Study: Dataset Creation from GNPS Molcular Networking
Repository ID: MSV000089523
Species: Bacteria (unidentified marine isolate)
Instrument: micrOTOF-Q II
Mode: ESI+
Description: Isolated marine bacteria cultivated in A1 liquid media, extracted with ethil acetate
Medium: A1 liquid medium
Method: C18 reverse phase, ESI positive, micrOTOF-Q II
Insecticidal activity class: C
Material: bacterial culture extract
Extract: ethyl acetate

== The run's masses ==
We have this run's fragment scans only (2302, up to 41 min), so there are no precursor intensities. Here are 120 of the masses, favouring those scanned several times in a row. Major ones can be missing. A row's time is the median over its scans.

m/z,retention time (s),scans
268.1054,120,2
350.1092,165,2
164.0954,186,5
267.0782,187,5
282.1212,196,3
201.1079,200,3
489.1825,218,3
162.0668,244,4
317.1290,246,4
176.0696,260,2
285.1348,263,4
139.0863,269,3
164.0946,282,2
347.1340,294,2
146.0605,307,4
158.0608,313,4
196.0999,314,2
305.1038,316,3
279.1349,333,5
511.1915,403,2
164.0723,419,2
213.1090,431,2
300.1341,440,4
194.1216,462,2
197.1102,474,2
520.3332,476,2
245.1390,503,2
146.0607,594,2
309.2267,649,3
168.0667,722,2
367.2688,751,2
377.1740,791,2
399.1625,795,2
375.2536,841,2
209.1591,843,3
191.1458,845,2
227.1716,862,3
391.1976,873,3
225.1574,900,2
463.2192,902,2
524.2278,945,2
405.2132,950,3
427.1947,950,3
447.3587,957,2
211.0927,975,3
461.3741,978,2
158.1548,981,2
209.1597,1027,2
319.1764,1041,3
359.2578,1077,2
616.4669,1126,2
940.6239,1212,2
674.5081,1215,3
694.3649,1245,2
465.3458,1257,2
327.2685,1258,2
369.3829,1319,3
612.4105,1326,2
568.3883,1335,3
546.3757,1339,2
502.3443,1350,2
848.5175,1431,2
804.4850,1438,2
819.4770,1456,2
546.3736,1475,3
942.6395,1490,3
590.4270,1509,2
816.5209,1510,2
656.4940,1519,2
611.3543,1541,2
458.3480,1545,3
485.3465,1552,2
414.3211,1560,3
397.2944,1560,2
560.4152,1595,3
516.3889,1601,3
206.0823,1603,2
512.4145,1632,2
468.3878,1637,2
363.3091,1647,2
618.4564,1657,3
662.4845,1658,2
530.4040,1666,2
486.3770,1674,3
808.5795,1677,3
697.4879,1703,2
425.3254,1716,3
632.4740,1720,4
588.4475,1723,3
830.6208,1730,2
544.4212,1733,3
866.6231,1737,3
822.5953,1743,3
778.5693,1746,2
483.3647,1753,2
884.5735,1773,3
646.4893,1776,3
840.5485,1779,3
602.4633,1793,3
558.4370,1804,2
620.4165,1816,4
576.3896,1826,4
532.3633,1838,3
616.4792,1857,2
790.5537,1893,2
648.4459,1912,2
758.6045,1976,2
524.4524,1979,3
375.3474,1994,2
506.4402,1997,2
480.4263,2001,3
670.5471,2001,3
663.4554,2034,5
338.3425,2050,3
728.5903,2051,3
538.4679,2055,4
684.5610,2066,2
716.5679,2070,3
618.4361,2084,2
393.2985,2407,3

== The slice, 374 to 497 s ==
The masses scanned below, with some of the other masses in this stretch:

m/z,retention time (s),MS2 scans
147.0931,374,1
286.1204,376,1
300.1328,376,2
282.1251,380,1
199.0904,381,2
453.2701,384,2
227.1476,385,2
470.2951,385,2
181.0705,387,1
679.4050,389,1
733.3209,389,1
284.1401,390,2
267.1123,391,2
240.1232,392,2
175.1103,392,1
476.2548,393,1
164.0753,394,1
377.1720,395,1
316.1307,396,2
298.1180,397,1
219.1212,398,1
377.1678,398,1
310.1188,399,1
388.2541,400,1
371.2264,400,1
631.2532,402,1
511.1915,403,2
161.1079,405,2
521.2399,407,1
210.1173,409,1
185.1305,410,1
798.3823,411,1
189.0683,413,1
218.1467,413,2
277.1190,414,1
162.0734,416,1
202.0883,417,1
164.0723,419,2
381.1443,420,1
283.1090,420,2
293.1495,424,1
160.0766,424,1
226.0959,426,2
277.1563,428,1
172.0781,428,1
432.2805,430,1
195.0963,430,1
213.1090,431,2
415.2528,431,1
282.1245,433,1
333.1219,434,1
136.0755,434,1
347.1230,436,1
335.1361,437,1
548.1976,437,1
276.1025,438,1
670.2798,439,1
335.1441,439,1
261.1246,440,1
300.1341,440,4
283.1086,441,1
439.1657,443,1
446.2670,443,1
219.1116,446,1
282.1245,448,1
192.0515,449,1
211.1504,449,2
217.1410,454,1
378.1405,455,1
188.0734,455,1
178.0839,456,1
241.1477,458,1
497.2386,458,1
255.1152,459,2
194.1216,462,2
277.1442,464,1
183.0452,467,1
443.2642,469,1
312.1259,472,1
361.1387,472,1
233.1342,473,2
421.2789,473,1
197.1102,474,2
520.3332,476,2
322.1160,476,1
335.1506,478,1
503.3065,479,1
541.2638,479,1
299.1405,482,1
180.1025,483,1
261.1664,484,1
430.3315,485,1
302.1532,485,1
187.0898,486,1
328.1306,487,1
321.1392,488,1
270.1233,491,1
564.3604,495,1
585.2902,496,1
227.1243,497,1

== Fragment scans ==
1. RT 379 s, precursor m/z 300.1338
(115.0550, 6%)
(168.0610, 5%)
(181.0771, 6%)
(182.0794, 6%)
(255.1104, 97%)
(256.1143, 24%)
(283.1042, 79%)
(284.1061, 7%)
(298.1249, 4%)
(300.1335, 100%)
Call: Likely formula C16H17N3O3 ([M+H]+, ion C16H18N3O3+). Confidence 0.93.
Peak assignments: 300.1335 C16H18N3O3+ (precursor) | 283.1042 C16H15N2O3+ loss of NH3 | 255.1104 C15H15N2O2+ loss of CH3NO | 182.0794 C9H12NO3+ | 181.0771 C12H9N2+ | 115.0550 C9H7+

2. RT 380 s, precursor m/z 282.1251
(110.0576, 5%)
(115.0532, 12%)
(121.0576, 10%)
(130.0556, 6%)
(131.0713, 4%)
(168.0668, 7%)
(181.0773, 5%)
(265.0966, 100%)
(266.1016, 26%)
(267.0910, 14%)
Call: Ion formula C16H16N3O2+; adduct and structure open. Confidence 0.97.
Peak assignments: 265.0966 C16H13N2O2+ loss of NH3 | 181.0773 C12H9N2+ | 115.0532 C9H7+ | 110.0576 C6H8NO+

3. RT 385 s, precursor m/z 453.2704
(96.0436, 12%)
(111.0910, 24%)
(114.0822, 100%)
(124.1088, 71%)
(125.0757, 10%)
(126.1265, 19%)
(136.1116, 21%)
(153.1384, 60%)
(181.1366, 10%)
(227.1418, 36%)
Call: Fragments with one fitting formula: 153.1384 C9H17N2+, 126.1265 C8H16N+.

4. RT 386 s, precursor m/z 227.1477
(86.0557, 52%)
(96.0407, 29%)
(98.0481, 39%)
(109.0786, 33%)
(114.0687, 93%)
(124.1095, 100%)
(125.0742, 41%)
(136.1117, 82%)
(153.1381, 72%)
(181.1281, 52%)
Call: Not annotated.

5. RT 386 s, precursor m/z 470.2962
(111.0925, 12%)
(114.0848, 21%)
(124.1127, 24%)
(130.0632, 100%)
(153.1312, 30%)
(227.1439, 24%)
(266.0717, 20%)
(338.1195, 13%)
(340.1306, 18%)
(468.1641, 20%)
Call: Fragments with one fitting formula: 124.1127 C8H14N+, 111.0925 C6H11N2+.

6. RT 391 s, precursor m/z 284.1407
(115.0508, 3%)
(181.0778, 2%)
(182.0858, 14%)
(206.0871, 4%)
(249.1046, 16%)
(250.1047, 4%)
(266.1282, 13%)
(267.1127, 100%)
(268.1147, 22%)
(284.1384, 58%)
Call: Reads as metal adduct ion. Confidence 0.69.

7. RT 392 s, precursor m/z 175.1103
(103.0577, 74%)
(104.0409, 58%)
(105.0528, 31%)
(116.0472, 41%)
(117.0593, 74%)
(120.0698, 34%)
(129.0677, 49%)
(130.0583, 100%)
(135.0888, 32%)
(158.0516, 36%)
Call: Precursor loses C2H6O to 129.0677.

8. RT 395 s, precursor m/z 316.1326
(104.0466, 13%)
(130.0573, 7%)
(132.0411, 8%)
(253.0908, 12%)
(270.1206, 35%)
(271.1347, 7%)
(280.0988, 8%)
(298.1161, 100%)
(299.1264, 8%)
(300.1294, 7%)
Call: Likely formula C16H17N3O4 ([M+H]+, ion C16H18N3O4+). A better scan would help confirm this. Confidence 0.87.
Peak assignments: 298.1161 C16H16N3O3+ loss of H2O | 270.1206 C15H16N3O2+ loss of CH2O2
Candidates for C16H17N3O4 [M+H]+, with the chance of each: 0.15 Asperochramide D, O=C1NC(CC2(O)C(=O)Nc3ccccc32)C(=O)N2CCCC12 | 0.03 O=C1C2CCCN2C(=O)C2(O)CC3(O)c4ccccc4NC3N12 (in silico) | 0.82 none of these

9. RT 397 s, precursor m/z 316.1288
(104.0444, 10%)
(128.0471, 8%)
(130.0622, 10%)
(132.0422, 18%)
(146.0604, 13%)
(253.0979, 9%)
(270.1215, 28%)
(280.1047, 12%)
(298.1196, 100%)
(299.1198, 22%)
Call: Likely formula C16H17N3O4 ([M+H]+, ion C16H18N3O4+). Confidence 0.93.
Peak assignments: 298.1196 C16H16N3O3+ loss of H2O | 280.1047 C16H14N3O2+ loss of 2 H2O | 270.1215 C15H16N3O2+ loss of CH2O2 | 253.0979 C15H13N2O2+ loss of CH5NO2 | 146.0604 C9H8NO+ | 132.0422 C8H6NO+ | 128.0471 C9H6N+
Candidates for C16H17N3O4 [M+H]+, with the chance of each: 0.19 Asperochramide D, O=C1NC(CC2(O)C(=O)Nc3ccccc32)C(=O)N2CCCC12 | 0.03 O=C1C2CCCN2C(=O)C2(O)CC3(O)c4ccccc4NC3N12 (in silico) | 0.03 O=C1C2C(O)C3(O)c4ccccc4NC3N2C(=O)C2CCCN12 (in silico) | 0.75 none of these

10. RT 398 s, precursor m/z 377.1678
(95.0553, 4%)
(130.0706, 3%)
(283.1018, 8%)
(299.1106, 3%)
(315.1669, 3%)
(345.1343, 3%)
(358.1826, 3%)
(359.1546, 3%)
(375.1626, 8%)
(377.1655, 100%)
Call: Precursor loses H2O to 359.1546.

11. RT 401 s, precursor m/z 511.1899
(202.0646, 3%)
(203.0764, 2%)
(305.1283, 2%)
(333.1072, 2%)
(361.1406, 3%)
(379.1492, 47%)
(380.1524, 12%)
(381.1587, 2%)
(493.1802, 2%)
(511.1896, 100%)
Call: Precursor loses C5H8O4 to 379.1492. Candidate ion formulas, none certain: C27H31N2O6S+, score 0.20.

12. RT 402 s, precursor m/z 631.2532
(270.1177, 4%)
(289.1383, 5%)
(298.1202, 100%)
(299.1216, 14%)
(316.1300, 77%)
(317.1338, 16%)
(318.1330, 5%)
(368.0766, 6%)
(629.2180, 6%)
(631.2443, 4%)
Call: Ion formula C32H35N6O8+; adduct and structure open. Confidence 0.98.

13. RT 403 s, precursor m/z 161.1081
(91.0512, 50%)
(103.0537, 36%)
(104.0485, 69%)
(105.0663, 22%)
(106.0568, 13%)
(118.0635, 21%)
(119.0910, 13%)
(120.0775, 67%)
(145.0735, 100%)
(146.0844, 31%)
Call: Likely formula C10H12N2 ([M+H]+, ion C10H13N2+). Confidence 0.86.
Peak assignments: 145.0735 C9H9N2+ loss of CH4 | 118.0635 C8H8N+ loss of C2H5N | 104.0485 C7H6N+ loss of C3H7N | 103.0537 C8H7+ loss of C2H6N2
Candidates for C10H12N2 [M+H]+, with the chance of each: 0.10 2,5,6-Trimethylbenzimidazole, Cc1nc2cc(C)c(C)cc2[nH]1 | 0.90 none of these

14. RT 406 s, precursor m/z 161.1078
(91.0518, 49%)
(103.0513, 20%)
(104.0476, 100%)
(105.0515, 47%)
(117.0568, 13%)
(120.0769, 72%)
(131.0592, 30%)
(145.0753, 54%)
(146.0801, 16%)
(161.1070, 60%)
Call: Likely formula C10H12N2 ([M+H]+, ion C10H13N2+). Confidence 0.90.
Peak assignments: 161.1070 C10H13N2+ (precursor) | 145.0753 C9H9N2+ loss of CH4 | 131.0592 C8H7N2+ loss of C2H6 | 104.0476 C7H6N+ loss of C3H7N
Candidates for C10H12N2 [M+H]+, with the chance of each: 0.10 2,5,6-Trimethylbenzimidazole, Cc1nc2cc(C)c(C)cc2[nH]1 | 0.90 none of these

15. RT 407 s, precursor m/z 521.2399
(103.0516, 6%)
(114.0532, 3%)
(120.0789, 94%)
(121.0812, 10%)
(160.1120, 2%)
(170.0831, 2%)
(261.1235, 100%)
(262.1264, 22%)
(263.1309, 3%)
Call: Ion formula C28H33N4O6+; adduct and structure open. Confidence 0.98. Likely class: Carboxylic acids and derivatives.
Peak assignments: 120.0789 C8H10N+ | 103.0516 C3H7N2O2+

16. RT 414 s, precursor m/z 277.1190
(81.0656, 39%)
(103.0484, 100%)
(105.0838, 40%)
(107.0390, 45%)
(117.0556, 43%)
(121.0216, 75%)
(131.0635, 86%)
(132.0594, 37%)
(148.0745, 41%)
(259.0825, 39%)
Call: Precursor loses C5H7NO3 to 148.0745. Fragments with one fitting formula: 103.0484 C3H7N2O2+.

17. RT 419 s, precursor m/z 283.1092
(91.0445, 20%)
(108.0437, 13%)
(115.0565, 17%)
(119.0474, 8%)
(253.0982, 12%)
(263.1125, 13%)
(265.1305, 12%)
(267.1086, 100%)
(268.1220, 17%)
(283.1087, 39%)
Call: Precursor loses CH2O to 253.0982. Candidate ion formulas, none certain: C16H15N2O3+, score 0.11.

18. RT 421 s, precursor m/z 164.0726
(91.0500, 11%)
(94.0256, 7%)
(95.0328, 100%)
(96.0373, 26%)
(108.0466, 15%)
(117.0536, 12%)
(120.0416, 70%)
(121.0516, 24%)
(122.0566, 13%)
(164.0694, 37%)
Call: Likely formula C9H9NO2 ([M+H]+, ion C9H10NO2+). Some main peaks are unassigned, so the spectrum may be mixed.

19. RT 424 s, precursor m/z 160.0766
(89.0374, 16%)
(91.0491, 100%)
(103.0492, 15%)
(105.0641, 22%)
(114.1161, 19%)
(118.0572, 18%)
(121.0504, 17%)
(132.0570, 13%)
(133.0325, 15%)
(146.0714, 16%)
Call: Best ion formula, uncertain: C10H10NO+. Another ion of the same compound would help confirm this. Some main peaks are unassigned, so the spectrum may be mixed.

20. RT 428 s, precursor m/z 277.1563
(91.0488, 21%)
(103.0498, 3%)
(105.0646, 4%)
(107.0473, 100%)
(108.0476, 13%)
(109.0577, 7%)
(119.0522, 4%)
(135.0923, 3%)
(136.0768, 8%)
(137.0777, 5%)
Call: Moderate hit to Cyclo(Tyr-Leu), CC(C)CC1NC(=O)C(Cc2ccc(O)cc2)NC1=O; C15H20N2O3 as [M+H]+. The formula is firmer than the structure. (Organic acids and derivatives / Carboxylic acids and derivatives).
Peak assignments: 136.0768 C8H10NO+ | 107.0473 C7H7O+ | 103.0498 C3H7N2O2+ | 91.0488 C2H7N2O2+

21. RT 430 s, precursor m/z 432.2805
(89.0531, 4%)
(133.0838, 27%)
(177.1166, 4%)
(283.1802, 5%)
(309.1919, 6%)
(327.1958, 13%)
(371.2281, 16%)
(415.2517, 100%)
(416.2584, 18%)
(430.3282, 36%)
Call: [M+NH4]+ of C18H38O10; best candidate, uncertain: Nonaethylene glycol, OCCOCCOCCOCCOCCOCCOCCOCCOCCO. A better scan would help confirm this. Confidence 0.61.
Peak assignments: 415.2517 C18H39O10+ loss of NH3 | 371.2281 C16H35O9+ loss of C2H7NO | 133.0838 C6H13O3+
Candidates for C18H38O10 [M+NH4]+, with the chance of each: 0.61 Nonaethylene glycol, OCCOCCOCCOCCOCCOCCOCCOCCOCCO | 0.39 none of these

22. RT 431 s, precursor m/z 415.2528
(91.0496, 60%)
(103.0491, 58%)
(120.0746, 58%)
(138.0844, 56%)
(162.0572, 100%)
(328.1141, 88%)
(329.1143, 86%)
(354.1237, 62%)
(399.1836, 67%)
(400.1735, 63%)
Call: Appears at about the same time as scan 21, and together they fit one molecule, C18H38O10, as [M+NH4]+ there and [M+H]+ here. That would make the ion C18H39O10+.

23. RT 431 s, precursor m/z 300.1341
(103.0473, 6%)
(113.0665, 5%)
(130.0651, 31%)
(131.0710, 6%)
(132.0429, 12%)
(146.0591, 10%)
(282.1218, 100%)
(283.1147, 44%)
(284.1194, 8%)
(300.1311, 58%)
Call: Likely formula C16H17N3O3 ([M+H]+, ion C16H18N3O3+). Confidence 0.93.
Peak assignments: 300.1311 C16H18N3O3+ (precursor) | 282.1218 C16H16N3O2+ loss of H2O | 146.0591 C9H8NO+ | 132.0429 C8H6NO+ | 130.0651 C9H8N+
Candidates for C16H17N3O3 [M+H]+, with the chance of each: 0.48 O=C1C2CC3(O)c4ccccc4NC3N2C(=O)C2CCCN12 | 0.52 none of these

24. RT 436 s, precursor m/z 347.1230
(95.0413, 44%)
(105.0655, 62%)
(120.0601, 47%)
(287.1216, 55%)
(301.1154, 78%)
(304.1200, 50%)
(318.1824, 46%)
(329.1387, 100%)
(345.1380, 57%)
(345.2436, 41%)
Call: Precursor loses CH2O2 to 301.1154.

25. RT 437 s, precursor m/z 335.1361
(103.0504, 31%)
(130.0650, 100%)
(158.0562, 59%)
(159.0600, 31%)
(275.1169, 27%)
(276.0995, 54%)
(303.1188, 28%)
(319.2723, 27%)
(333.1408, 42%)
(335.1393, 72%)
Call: Unassigned.

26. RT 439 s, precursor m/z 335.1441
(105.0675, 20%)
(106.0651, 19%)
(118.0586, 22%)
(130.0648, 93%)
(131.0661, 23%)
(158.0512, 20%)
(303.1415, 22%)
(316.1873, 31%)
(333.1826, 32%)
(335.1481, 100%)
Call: No confident match or formula.

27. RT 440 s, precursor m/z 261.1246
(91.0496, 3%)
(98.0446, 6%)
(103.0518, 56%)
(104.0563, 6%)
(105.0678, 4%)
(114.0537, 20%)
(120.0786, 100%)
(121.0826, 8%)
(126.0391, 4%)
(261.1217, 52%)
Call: Formula C14H16N2O3, ion [M+H]+. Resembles cyclo(Phe-4-Hyp) (N1C(=O)C2CC(O)CN2C(=O)C1Cc1ccccc1) but not peak for peak; possibly an isomer. Compound class: Carboxylic acids and derivatives.
Peak assignments: 261.1217 C14H17N2O3+ (precursor) | 120.0786 C8H10N+ | 114.0537 C5H8NO2+ | 105.0678 C8H9+ | 103.0518 C8H7+

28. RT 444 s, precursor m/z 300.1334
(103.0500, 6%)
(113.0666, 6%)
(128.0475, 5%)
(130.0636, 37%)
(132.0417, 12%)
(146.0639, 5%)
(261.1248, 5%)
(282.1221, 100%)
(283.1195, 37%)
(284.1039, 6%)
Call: Likely formula C16H17N3O3 ([M+H]+, ion C16H18N3O3+). Confidence 0.95.
Peak assignments: 284.1039 C15H14N3O3+ loss of CH4 | 282.1221 C16H16N3O2+ loss of H2O | 261.1248 C14H17N2O3+ loss of C2HN | 132.0417 C3H6N3O3+ | 130.0636 C9H8N+ | 128.0475 C9H6N+ | 103.0500 C3H7N2O2+
Candidates for C16H17N3O3 [M+H]+, with the chance of each: 0.48 O=C1C2CC3(O)c4ccccc4NC3N2C(=O)C2CCCN12 | 0.52 none of these

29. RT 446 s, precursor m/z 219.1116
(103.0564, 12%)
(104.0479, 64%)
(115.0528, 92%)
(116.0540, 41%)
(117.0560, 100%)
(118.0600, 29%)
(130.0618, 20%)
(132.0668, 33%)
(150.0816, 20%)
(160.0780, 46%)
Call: Likely formula C12H14N2O2 ([M+H]+, ion C12H15N2O2+). Confidence 0.75.
Peak assignments: 115.0528 C9H7+ | 104.0479 C7H6N+
Candidates for C12H14N2O2 [M+H]+, with the chance of each: 0.22 N-Acetylserotonin, CC(=O)NCCc1c[nH]c2ccc(O)cc12 | 0.03 alpha-Methyl-DL-tryptophan, CC(N)(Cc1c[nH]c2ccccc12)C(=O)O | 0.75 none of these

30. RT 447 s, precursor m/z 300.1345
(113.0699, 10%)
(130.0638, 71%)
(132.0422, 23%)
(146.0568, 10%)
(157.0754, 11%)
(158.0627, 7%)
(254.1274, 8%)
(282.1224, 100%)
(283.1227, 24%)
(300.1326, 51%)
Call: Likely formula C16H17N3O3 ([M+H]+, ion C16H18N3O3+). Confidence 0.93.
Peak assignments: 300.1326 C16H18N3O3+ (precursor) | 282.1224 C16H16N3O2+ loss of H2O | 254.1274 C15H16N3O+ loss of CH2O2 | 157.0754 C10H9N2+ | 146.0568 C4H8N3O3+ | 132.0422 C8H6NO+ | 130.0638 C9H8N+ | 113.0699 C5H9N2O+
Candidates for C16H17N3O3 [M+H]+, with the chance of each: 0.48 O=C1C2CC3(O)c4ccccc4NC3N2C(=O)C2CCCN12 | 0.52 none of these

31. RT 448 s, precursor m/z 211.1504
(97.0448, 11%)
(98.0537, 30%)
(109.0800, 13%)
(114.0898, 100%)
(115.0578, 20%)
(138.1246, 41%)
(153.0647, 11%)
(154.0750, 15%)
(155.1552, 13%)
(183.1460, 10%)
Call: Unassigned.

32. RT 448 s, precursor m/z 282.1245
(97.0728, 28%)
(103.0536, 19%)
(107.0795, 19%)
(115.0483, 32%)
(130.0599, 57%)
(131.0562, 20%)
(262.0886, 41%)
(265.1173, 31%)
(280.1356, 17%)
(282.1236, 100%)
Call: Ion formula C16H16N3O2+; adduct and structure open. Another ion of the same compound would help confirm this.

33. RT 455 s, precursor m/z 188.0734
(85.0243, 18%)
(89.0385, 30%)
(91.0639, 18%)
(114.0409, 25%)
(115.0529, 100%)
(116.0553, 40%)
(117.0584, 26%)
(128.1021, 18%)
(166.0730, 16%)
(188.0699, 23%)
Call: Unknown.

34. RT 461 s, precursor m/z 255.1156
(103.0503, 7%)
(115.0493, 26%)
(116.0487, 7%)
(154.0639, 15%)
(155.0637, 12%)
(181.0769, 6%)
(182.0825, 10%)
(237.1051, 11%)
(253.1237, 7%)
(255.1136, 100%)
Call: Best ion formula, uncertain: C15H15N2O2+. A better scan would help confirm this. Confidence 0.64.
Peak assignments: 255.1136 C15H15N2O2+ (precursor) | 181.0769 C12H9N2+ loss of C3H6O2 | 154.0639 C11H8N+ | 116.0487 C8H6N+ | 115.0493 C4H7N2O2+ | 103.0503 C3H7N2O2+

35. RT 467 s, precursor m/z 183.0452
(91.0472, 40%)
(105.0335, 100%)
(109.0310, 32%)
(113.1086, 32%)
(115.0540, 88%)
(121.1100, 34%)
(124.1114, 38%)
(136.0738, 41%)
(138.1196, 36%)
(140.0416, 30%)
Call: No confident match or formula.

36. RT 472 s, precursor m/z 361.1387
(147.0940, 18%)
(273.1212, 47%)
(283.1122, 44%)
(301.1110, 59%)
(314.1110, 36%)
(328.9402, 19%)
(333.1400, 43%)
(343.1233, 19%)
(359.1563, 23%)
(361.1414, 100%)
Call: Precursor loses H2O to 343.1233, CO to 333.1400.

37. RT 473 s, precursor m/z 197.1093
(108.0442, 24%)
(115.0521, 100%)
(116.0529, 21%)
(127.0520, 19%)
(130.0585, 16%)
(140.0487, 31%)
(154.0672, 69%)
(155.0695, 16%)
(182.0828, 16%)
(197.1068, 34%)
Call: Best ion formula, uncertain: C13H13N2+. Some main peaks are unassigned, so the spectrum may be mixed.

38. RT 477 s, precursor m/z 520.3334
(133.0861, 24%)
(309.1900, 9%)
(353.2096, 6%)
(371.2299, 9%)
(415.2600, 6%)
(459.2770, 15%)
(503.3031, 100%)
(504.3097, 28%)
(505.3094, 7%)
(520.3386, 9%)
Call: [M+NH4]+ of C22H46O12, probably undecaethylene glycol, OCCOCCOCCOCCOCCOCCOCCOCCOCCOCCOCCO. Confidence 0.82. Likely class: Organooxygen compounds.
Peak assignments: 503.3031 C22H47O12+ loss of NH3 | 459.2770 C20H43O11+ loss of C2H7NO | 133.0861 C6H13O3+
Candidates for C22H46O12 [M+NH4]+, with the chance of each: 0.82 undecaethylene glycol, OCCOCCOCCOCCOCCOCCOCCOCCOCCOCCOCCO | 0.18 none of these

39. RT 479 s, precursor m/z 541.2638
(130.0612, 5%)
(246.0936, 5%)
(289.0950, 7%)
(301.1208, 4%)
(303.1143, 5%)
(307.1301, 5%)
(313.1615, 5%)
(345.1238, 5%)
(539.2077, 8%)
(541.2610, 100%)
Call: Comes out with scan 38, and together they fit one molecule, C22H46O12, as [M+NH4]+ there and [M+K]+ here. That would make the ion C22H46KO12+.

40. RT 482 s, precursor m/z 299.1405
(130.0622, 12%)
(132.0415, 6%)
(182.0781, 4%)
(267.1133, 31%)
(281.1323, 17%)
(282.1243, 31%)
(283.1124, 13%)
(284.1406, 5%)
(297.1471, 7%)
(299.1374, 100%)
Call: Best ion formula, uncertain: C17H19N2O3+. A better scan would help confirm this.

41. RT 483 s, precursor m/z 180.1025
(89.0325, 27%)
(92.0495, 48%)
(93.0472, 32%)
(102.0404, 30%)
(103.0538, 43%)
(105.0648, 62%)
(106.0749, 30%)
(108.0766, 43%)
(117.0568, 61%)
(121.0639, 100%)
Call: Likely formula C10H13NO2 ([M+H]+, ion C10H14NO2+). Some main peaks are unassigned, so the spectrum may be mixed.

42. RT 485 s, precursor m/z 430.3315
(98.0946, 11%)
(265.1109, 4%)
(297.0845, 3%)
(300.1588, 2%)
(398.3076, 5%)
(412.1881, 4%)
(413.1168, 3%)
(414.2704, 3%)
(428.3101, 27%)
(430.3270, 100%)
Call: Best ion formula, uncertain: C27H44NO3+.

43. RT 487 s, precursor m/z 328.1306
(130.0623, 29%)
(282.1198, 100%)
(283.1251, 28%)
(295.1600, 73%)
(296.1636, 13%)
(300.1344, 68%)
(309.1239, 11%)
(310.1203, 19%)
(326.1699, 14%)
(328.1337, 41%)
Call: Precursor loses H2O to 310.1203, CO to 300.1344.

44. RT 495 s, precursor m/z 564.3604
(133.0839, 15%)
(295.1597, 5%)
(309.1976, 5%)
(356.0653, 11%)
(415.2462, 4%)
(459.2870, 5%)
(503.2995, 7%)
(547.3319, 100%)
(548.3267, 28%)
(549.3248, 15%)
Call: Best ion formula, uncertain: C24H54NO13+. Confidence 0.88. Likely class: Organooxygen compounds. A better scan would help confirm this.
Peak assignments: 548.3267 C23H50NO13+ loss of CH4 | 547.3319 C24H51O13+ loss of NH3 | 503.2995 C22H47O12+ loss of C2H7NO | 133.0839 C6H13O3+

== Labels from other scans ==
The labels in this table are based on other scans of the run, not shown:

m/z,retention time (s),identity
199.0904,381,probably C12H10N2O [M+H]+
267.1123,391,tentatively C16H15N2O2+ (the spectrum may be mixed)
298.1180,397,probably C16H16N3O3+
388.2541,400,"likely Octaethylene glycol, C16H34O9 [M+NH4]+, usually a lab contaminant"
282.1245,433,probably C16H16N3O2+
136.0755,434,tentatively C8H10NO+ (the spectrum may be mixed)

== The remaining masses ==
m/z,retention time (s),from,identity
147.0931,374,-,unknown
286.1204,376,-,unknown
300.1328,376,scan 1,probably C16H17N3O3 [M+H]+
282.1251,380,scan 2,C16H16N3O2+
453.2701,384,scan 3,unknown
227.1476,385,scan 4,unknown
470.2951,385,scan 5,unknown
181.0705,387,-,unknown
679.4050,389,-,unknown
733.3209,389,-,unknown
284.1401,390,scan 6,probably a metal adduct ion
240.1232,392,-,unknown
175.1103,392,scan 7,unknown
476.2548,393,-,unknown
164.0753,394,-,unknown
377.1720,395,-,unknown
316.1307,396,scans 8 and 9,probably C16H17N3O4 [M+H]+
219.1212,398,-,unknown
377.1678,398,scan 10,unknown
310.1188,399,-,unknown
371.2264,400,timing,"probably [M+H]+ of the molecule that gives 388.2541 (likely Octaethylene glycol), usually a lab contaminant"
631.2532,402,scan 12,C32H35N6O8+
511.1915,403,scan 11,unknown
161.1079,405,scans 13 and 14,probably C10H12N2 [M+H]+
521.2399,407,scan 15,C28H33N4O6+
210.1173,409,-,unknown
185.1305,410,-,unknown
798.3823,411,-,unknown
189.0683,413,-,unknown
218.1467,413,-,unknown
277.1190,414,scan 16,unknown
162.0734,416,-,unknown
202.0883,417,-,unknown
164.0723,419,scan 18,probably C9H9NO2 [M+H]+ (the spectrum may be mixed)
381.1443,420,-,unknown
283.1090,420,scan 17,unknown
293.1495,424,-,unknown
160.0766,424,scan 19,tentatively C10H10NO+ (the spectrum may be mixed)
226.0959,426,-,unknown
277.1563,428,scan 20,"tentatively Cyclo(Tyr-Leu) or an isomer, C15H20N2O3 [M+H]+"
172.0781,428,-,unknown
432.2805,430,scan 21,"tentatively Nonaethylene glycol, C18H38O10 [M+NH4]+, usually a lab contaminant"
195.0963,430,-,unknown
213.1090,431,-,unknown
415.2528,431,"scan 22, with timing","probably [M+H]+ of the molecule that gives 432.2805 (tentatively Nonaethylene glycol), usually a lab contaminant"
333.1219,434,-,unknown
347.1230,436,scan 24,unknown
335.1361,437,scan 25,unknown
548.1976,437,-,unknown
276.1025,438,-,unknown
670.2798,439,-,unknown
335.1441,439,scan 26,unknown
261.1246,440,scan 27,"tentatively cyclo(Phe-4-Hyp) or an isomer, C14H16N2O3 [M+H]+"
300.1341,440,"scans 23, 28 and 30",probably C16H17N3O3 [M+H]+
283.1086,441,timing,probably [M+Na]+ of the molecule that gives 261.1246 (tentatively cyclo(Phe-4-Hyp) or an isomer)
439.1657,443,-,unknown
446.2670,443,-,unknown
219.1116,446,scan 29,probably C12H14N2O2 [M+H]+
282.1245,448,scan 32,probably C16H16N3O2+
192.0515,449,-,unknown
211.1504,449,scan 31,unknown
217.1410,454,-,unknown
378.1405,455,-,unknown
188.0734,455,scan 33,unknown
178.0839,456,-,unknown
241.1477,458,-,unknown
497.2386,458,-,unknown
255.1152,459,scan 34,tentatively C15H15N2O2+
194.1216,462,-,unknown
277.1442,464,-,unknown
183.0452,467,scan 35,unknown
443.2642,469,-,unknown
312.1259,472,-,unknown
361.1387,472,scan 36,unknown
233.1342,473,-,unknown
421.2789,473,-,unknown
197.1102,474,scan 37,tentatively C13H13N2+ (the spectrum may be mixed)
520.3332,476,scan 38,"likely undecaethylene glycol, C22H46O12 [M+NH4]+, usually a lab contaminant"
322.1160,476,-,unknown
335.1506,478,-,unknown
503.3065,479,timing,"probably [M+H]+ of the molecule that gives 520.3332 (likely undecaethylene glycol), usually a lab contaminant"
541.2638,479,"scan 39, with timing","probably [M+K]+ of the molecule that gives 520.3332 (likely undecaethylene glycol), usually a lab contaminant"
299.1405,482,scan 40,tentatively C17H19N2O3+
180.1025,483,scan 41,probably C10H13NO2 [M+H]+ (the spectrum may be mixed)
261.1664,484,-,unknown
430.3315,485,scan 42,tentatively C27H44NO3+
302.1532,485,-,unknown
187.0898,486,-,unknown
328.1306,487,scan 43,unknown
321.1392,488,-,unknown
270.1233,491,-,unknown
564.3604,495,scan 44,tentatively C24H54NO13+
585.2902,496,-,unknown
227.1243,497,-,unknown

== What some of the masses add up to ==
- At 400 s, 2 masses probably come from one molecule, likely Octaethylene glycol (C16H34O9), usually a lab contaminant: 388.2541 [M+NH4]+ and 371.2264 [M+H]+.
- At 430 s, 2 masses probably come from one molecule, tentatively Nonaethylene glycol (C18H38O10), usually a lab contaminant: 432.2805 [M+NH4]+ and 415.2528 [M+H]+.
- At 440 s, 2 masses probably come from one molecule, tentatively cyclo(Phe-4-Hyp) or an isomer (C14H16N2O3): 261.1246 [M+H]+ and 283.1086 [M+Na]+.
- At 476 s, 3 masses probably come from one molecule, likely undecaethylene glycol (C22H46O12), usually a lab contaminant: 520.3332 [M+NH4]+, 503.3065 [M+H]+ and 541.2638 [M+K]+.